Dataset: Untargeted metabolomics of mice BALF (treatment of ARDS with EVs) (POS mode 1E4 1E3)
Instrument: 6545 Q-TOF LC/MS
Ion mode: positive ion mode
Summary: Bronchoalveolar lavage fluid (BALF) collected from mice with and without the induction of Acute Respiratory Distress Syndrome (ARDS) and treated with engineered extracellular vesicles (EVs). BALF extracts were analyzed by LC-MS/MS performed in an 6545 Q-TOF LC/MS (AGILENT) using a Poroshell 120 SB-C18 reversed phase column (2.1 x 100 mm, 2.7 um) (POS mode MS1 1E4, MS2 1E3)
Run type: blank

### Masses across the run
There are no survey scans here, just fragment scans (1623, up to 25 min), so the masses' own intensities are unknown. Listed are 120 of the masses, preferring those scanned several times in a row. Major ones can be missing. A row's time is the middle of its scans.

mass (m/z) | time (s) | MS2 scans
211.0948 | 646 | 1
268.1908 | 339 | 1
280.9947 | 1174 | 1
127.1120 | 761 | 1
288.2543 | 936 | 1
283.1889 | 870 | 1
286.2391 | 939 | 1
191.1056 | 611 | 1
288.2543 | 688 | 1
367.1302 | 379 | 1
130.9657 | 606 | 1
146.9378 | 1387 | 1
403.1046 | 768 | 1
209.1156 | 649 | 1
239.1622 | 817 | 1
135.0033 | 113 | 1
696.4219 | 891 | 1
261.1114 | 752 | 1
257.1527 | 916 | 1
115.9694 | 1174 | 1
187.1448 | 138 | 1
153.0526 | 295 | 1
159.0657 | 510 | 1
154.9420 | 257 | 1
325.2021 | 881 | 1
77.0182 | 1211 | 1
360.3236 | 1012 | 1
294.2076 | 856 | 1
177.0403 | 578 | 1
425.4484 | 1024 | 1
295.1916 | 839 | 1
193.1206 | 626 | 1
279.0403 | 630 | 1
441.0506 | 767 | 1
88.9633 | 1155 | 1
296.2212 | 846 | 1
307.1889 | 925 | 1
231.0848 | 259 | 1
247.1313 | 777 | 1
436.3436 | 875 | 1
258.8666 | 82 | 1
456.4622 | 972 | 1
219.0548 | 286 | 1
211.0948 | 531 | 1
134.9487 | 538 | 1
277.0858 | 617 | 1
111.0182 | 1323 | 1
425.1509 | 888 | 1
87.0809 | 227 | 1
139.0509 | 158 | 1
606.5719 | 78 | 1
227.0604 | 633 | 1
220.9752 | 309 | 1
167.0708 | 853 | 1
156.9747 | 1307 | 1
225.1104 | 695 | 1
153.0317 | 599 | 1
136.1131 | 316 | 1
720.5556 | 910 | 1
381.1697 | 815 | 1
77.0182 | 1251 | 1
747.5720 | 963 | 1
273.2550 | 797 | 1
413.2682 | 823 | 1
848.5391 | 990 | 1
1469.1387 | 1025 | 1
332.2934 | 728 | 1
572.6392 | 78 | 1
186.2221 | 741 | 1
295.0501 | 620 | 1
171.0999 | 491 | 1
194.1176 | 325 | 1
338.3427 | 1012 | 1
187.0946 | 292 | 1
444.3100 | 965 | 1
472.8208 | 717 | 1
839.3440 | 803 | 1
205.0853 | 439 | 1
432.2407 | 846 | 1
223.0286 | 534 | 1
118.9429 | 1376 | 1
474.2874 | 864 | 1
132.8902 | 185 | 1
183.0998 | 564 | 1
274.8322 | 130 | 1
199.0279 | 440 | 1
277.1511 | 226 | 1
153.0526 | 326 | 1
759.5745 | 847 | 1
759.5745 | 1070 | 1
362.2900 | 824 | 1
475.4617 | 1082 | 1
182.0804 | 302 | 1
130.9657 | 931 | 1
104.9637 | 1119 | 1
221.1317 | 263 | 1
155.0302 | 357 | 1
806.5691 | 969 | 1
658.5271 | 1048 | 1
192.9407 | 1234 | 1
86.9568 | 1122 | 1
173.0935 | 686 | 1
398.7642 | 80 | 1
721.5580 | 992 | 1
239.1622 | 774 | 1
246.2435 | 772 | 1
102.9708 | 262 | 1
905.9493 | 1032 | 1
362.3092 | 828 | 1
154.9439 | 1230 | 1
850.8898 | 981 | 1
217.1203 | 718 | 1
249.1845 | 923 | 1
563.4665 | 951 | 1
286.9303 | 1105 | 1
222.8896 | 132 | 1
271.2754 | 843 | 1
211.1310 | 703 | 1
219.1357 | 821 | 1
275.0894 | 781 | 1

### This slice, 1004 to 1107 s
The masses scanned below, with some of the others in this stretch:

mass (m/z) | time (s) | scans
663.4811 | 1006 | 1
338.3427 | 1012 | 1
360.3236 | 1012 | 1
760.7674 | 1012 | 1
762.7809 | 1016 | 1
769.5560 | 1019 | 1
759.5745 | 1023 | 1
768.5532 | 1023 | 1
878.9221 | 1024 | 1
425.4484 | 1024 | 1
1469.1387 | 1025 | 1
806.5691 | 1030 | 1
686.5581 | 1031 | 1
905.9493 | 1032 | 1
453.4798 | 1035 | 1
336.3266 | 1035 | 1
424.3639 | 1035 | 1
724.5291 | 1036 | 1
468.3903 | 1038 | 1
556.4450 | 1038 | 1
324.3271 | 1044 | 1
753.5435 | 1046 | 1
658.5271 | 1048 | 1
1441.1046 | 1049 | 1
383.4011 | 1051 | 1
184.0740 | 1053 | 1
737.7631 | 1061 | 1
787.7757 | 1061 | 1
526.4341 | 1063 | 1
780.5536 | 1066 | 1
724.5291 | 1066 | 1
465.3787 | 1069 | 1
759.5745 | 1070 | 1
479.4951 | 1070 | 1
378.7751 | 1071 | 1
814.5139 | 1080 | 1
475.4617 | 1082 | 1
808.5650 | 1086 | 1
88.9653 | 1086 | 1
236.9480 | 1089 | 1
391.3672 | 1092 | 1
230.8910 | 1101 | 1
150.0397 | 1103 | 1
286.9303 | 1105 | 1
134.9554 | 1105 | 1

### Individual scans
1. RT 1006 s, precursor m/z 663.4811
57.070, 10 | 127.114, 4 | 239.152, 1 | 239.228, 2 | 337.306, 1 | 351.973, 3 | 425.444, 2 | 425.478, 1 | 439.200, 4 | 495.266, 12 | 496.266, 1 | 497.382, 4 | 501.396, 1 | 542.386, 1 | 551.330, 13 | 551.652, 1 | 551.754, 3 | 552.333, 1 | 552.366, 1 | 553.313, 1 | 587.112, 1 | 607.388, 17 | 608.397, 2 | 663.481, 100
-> Best ion formula, uncertain: C37H68NaO8+. This ion alone may not settle the call.

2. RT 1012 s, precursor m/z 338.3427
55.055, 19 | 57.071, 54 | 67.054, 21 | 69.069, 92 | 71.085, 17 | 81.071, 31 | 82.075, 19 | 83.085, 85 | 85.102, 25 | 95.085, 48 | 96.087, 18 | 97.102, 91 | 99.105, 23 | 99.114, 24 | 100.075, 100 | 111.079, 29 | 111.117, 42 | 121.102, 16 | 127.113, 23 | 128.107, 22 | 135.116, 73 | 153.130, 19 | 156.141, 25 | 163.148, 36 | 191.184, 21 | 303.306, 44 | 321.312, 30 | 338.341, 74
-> C22H43NO, [M+H]+: FA 22:1 amide or an isomer (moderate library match). Double-bond position and branching are not determined. Belongs to fatty acid amide.
Annotated peaks:
- m/z 55.055 C4H7+
- m/z 57.071 C4H9+
- m/z 67.054 C5H7+
- m/z 69.069 C5H9+
- m/z 71.085 C5H11+
- m/z 81.071 C6H9+
- m/z 83.085 C6H11+
- m/z 85.102 C6H13+
- m/z 95.085 C7H11+
- m/z 97.102 C7H13+
- m/z 100.075 C5H10NO+
- m/z 111.079 C7H11O+
- m/z 111.117 C8H15+
- m/z 121.102 C9H13+
- m/z 128.107 C7H14NO+
- m/z 135.116 C10H15+
- m/z 163.148 C12H19+
- m/z 303.306 C22H39+
- m/z 321.312 C22H41O+
- m/z 338.341 precursor

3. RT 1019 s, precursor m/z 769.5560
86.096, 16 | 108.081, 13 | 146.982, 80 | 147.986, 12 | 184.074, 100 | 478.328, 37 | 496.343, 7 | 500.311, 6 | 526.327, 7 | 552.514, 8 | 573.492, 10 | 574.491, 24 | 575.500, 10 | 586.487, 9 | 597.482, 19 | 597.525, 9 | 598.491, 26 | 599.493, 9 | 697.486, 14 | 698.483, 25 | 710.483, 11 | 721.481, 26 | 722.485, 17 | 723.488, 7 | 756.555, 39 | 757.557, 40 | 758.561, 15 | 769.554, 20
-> Losses from the precursor: C3H9N to 710.483.

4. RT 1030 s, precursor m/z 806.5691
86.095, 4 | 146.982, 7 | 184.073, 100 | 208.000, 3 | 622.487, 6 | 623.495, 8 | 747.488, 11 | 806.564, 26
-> C46H81NO8P+; most likely C46H80NO8P as [M+H]+. No structure assigned. (p = 0.91). Class: Glycerophospholipids.
Annotated peaks:
- m/z 86.095 C5H12N+
- m/z 184.073 C5H15NO4P+
- m/z 806.564 precursor

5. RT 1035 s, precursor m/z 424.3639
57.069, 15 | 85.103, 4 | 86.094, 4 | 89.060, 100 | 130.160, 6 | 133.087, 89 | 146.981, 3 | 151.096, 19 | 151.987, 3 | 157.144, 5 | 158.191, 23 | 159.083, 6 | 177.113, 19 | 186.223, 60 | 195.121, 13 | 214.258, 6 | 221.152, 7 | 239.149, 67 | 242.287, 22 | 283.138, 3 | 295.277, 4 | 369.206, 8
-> Ion formula C22H50NO6+; adduct and structure open. (p = 0.98).
Annotated peaks:
- m/z 57.069 C4H9+
- m/z 151.096 C6H15O4+
- m/z 158.191 C10H24N+
- m/z 186.223 C12H28N+
- m/z 195.121 C8H19O5+
- m/z 221.152 C14H21O2+
- m/z 239.149 C10H23O6+
- m/z 242.287 C16H36N+

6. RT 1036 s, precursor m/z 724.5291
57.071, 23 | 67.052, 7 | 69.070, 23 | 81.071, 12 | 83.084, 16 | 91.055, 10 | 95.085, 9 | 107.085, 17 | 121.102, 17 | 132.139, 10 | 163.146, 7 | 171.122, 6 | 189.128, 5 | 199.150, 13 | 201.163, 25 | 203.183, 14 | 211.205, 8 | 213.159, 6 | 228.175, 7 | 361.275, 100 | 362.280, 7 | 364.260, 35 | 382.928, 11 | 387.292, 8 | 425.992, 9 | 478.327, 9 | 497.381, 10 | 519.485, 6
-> Ion formula C41H75NO7P+; adduct and structure open. (p = 0.96). Class: Glycerophospholipids.
Annotated peaks:
- m/z 57.071 C4H9+
- m/z 69.070 C5H9+
- m/z 81.071 C6H9+
- m/z 83.084 C6H11+
- m/z 91.055 C7H7+
- m/z 95.085 C7H11+
- m/z 107.085 C8H11+
- m/z 121.102 C9H13+
- m/z 132.139 C7H18NO+
- m/z 189.128 C13H17O+
- m/z 201.163 C15H21+
- m/z 211.205 C14H27O+
- m/z 228.175 C16H22N+
- m/z 361.275 C23H37O3+
- m/z 364.260 C18H39NO4P+
- m/z 478.327 C24H49NO6P+
- m/z 519.485 C31H68O3P+

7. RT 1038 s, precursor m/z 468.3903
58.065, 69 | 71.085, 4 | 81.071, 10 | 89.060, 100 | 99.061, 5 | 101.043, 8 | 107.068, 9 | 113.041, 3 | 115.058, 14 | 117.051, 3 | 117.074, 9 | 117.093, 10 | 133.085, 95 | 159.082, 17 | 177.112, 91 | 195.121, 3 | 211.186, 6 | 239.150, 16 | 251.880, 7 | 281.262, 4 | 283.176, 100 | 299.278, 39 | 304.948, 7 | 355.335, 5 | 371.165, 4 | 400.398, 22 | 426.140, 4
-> Ion formula C24H54NO7+; adduct and structure open. (p = 0.95). Class: Organooxygen compounds.
Annotated peaks:
- m/z 71.085 C5H11+
- m/z 81.071 C6H9+
- m/z 239.150 C10H23O6+
- m/z 283.176 C12H27O7+

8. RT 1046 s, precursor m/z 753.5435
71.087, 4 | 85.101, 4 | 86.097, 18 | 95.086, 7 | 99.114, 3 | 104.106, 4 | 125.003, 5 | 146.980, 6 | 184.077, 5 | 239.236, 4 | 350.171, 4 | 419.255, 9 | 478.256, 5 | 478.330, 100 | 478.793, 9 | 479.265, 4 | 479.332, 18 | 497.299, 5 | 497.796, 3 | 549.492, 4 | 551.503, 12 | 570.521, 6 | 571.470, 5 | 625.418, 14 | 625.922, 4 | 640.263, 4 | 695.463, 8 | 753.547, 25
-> Unassigned.

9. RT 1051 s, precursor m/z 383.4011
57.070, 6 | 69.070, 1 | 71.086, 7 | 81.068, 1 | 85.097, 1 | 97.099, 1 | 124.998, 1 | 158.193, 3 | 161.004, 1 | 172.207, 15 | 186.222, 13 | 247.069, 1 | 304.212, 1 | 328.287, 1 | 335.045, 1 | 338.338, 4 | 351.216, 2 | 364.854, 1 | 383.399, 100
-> Best ion formula, uncertain: C24H51N2O+. (p = 0.64).
Annotated peaks:
- m/z 57.070 C4H9+
- m/z 69.070 C5H9+
- m/z 71.086 C5H11+
- m/z 81.068 C6H9+
- m/z 172.207 C11H26N+
- m/z 186.222 C12H28N+
- m/z 383.399 precursor
Chance of each structure for C24H50N2O [M+H]+:
- 1-dodecyl-3-undecylurea, CCCCCCCCCCCCNC(=O)NCCCCCCCCCCC: 43%
- something else: 57%

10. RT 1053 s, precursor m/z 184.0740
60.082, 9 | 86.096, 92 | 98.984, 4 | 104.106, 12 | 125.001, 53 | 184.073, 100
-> Ion formula C5H15NO4P+; adduct and structure open. (p = 1.00).
Annotated peaks:
- m/z 86.096 C5H12N+
- m/z 98.984 H4O4P+
- m/z 104.106 C5H14NO+
- m/z 125.001 C2H6O4P+
- m/z 184.073 precursor

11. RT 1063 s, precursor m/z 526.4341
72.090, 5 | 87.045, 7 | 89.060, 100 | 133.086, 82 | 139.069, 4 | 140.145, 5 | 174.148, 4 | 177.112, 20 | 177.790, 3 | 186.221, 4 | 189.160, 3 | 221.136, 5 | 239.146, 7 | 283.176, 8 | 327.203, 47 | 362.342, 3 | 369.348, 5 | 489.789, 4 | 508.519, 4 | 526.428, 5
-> C27H60NO8+; most likely C27H56O8 as [M+NH4]+. No structure assigned. (p = 0.97). Class: Organooxygen compounds.
Annotated peaks:
- m/z 87.045 C4H7O2+
- m/z 174.148 C9H20NO2+
- m/z 186.221 C12H28N+
- m/z 283.176 C12H27O7+
- m/z 327.203 C14H31O8+
- m/z 526.428 precursor
Chance of each structure for C27H56O8 [M+NH4]+:
- CCCCCCCCCCCCCOCCOCCOCCOCCOCCOCCOCCO: 19%
- CCCCCCCCCCCC(C)OCCOCCOCCOCCOCCOCCOCCO (in silico): 10%
- something else: 71%

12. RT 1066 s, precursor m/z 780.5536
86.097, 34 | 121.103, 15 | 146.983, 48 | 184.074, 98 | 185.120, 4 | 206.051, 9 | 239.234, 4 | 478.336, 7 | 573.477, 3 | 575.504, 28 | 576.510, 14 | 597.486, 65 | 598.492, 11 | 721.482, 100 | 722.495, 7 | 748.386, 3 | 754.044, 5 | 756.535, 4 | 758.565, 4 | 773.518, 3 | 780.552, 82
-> Ion formula C42H80NNaO8P+; adduct and structure open. (p = 0.99). Class: Glycerophospholipids.
Annotated peaks:
- m/z 86.097 C5H12N+
- m/z 721.482 C39H71NaO8P+
- m/z 780.552 precursor

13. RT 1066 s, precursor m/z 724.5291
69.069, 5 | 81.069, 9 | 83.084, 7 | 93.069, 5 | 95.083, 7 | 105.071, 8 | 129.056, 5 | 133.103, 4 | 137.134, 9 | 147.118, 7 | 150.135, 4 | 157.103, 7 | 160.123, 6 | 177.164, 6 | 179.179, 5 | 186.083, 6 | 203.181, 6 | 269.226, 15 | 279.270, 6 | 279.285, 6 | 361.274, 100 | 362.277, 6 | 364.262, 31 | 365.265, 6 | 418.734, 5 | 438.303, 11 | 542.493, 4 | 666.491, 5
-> Ion formula C41H75NO7P+; adduct and structure open. (p = 0.98). Class: Glycerophospholipids.
Annotated peaks:
- m/z 69.069 C5H9+
- m/z 81.069 C6H9+
- m/z 83.084 C6H11+
- m/z 93.069 C7H9+
- m/z 105.071 C8H9+
- m/z 129.056 C6H9O3+
- m/z 137.134 C10H17+
- m/z 147.118 C11H15+
- m/z 177.164 C13H21+
- m/z 179.179 C13H23+
- m/z 203.181 C15H23+
- m/z 269.226 C20H29+
- m/z 279.270 C19H35O+
- m/z 361.274 C23H37O3+
- m/z 542.493 C36H64NO2+
- m/z 666.491 C38H69NO6P+

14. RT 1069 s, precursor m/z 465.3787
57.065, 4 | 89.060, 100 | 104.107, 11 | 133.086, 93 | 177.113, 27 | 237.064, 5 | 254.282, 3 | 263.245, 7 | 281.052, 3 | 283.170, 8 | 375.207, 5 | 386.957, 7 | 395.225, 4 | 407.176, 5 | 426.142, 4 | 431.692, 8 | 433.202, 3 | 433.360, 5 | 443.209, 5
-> Best ion formula, uncertain: C25H53O7+. This scan alone may not settle the call. (p = 0.78)

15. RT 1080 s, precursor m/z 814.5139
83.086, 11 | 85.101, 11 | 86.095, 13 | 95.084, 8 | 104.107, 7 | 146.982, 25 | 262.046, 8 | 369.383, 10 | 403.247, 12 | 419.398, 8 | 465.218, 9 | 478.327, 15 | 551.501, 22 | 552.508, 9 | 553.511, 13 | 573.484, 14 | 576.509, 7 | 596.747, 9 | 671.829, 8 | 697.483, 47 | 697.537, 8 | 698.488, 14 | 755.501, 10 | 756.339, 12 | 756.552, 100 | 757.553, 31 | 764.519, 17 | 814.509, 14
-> Not annotated.

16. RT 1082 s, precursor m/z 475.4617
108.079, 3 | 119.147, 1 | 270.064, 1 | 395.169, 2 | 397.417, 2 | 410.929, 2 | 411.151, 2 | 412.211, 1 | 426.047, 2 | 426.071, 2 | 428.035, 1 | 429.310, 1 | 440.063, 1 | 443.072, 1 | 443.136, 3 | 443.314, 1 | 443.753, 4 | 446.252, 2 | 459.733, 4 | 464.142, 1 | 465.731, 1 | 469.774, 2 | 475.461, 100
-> Best ion formula, uncertain: C29H60N2NaO+. This ion alone may not settle the call.

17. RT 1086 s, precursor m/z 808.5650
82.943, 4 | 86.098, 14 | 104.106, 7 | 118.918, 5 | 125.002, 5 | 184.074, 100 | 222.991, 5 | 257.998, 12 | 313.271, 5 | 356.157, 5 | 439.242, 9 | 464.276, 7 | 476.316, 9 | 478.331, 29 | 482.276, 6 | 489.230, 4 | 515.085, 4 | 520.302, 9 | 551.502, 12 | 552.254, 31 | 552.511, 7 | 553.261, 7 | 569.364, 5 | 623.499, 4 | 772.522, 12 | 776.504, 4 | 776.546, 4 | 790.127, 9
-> Not annotated.

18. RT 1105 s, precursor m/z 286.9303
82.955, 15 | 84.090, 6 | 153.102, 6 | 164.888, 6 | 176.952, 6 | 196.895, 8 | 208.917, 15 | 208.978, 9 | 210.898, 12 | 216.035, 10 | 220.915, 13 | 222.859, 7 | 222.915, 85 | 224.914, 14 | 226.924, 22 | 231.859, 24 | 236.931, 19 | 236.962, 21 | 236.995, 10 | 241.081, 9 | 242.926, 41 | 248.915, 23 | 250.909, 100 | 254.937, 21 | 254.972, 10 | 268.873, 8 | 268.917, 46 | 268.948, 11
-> Losses from the precursor: H2O to 268.917, 2 H2O to 250.909, CH2O2 + H2O to 222.915.

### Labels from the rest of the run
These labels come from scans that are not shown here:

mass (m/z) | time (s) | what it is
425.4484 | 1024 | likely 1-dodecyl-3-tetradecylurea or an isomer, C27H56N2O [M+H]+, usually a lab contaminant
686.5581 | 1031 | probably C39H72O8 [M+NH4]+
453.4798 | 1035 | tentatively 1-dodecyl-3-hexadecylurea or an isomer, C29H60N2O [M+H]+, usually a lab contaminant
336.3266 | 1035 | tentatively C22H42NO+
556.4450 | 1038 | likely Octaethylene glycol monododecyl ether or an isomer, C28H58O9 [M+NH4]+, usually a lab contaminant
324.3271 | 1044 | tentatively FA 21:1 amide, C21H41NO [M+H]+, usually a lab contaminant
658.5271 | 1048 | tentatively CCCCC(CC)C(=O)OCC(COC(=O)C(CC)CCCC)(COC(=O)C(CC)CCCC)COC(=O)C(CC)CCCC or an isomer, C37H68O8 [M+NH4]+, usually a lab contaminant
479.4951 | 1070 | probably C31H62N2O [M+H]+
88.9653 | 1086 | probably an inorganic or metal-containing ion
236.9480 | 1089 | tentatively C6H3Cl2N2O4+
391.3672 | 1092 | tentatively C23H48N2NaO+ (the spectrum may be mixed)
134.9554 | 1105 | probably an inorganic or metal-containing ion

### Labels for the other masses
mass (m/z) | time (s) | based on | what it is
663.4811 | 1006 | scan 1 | tentatively C37H68NaO8+
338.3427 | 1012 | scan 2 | tentatively FA 22:1 amide or an isomer, C22H43NO [M+H]+, usually a lab contaminant
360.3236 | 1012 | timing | probably [M+Na]+ of the molecule that gives 338.3427 (tentatively FA 22:1 amide or an isomer), usually a lab contaminant
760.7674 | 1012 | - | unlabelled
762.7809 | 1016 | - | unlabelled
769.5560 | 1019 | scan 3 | unlabelled
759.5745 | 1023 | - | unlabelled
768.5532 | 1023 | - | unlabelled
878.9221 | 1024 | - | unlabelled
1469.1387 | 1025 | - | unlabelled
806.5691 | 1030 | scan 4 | probably C46H80NO8P [M+H]+
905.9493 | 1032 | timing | probably [2M+H]+ of the molecule that gives 453.4798 (tentatively 1-dodecyl-3-hexadecylurea or an isomer), usually a lab contaminant
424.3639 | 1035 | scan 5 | C22H50NO6+
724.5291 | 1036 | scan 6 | C41H75NO7P+
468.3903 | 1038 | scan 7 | C24H54NO7+
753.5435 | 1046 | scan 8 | unlabelled
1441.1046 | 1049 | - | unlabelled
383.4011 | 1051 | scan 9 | tentatively C24H51N2O+
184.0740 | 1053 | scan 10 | C5H15NO4P+
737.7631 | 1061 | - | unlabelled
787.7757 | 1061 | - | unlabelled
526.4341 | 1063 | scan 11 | probably C27H56O8 [M+NH4]+
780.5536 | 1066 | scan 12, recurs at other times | C42H80NNaO8P+ (perhaps background, or a peak's tail)
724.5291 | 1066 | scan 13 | C41H75NO7P+
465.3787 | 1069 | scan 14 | tentatively C25H53O7+
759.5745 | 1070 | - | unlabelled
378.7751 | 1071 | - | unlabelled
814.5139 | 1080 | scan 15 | unlabelled
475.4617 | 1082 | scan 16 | tentatively C29H60N2NaO+
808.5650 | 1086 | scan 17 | unlabelled
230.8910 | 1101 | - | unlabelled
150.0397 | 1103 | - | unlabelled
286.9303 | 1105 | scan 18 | unlabelled

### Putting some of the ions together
- At 1012 s, 2 masses probably come from one molecule, tentatively FA 22:1 amide or an isomer (C22H43NO), usually a lab contaminant: 338.3427 [M+H]+ and 360.3236 [M+Na]+.
- At 1035 s, 2 masses probably come from one molecule, tentatively 1-dodecyl-3-hexadecylurea or an isomer (C29H60N2O), usually a lab contaminant: 453.4798 [M+H]+ and 905.9493 [2M+H]+.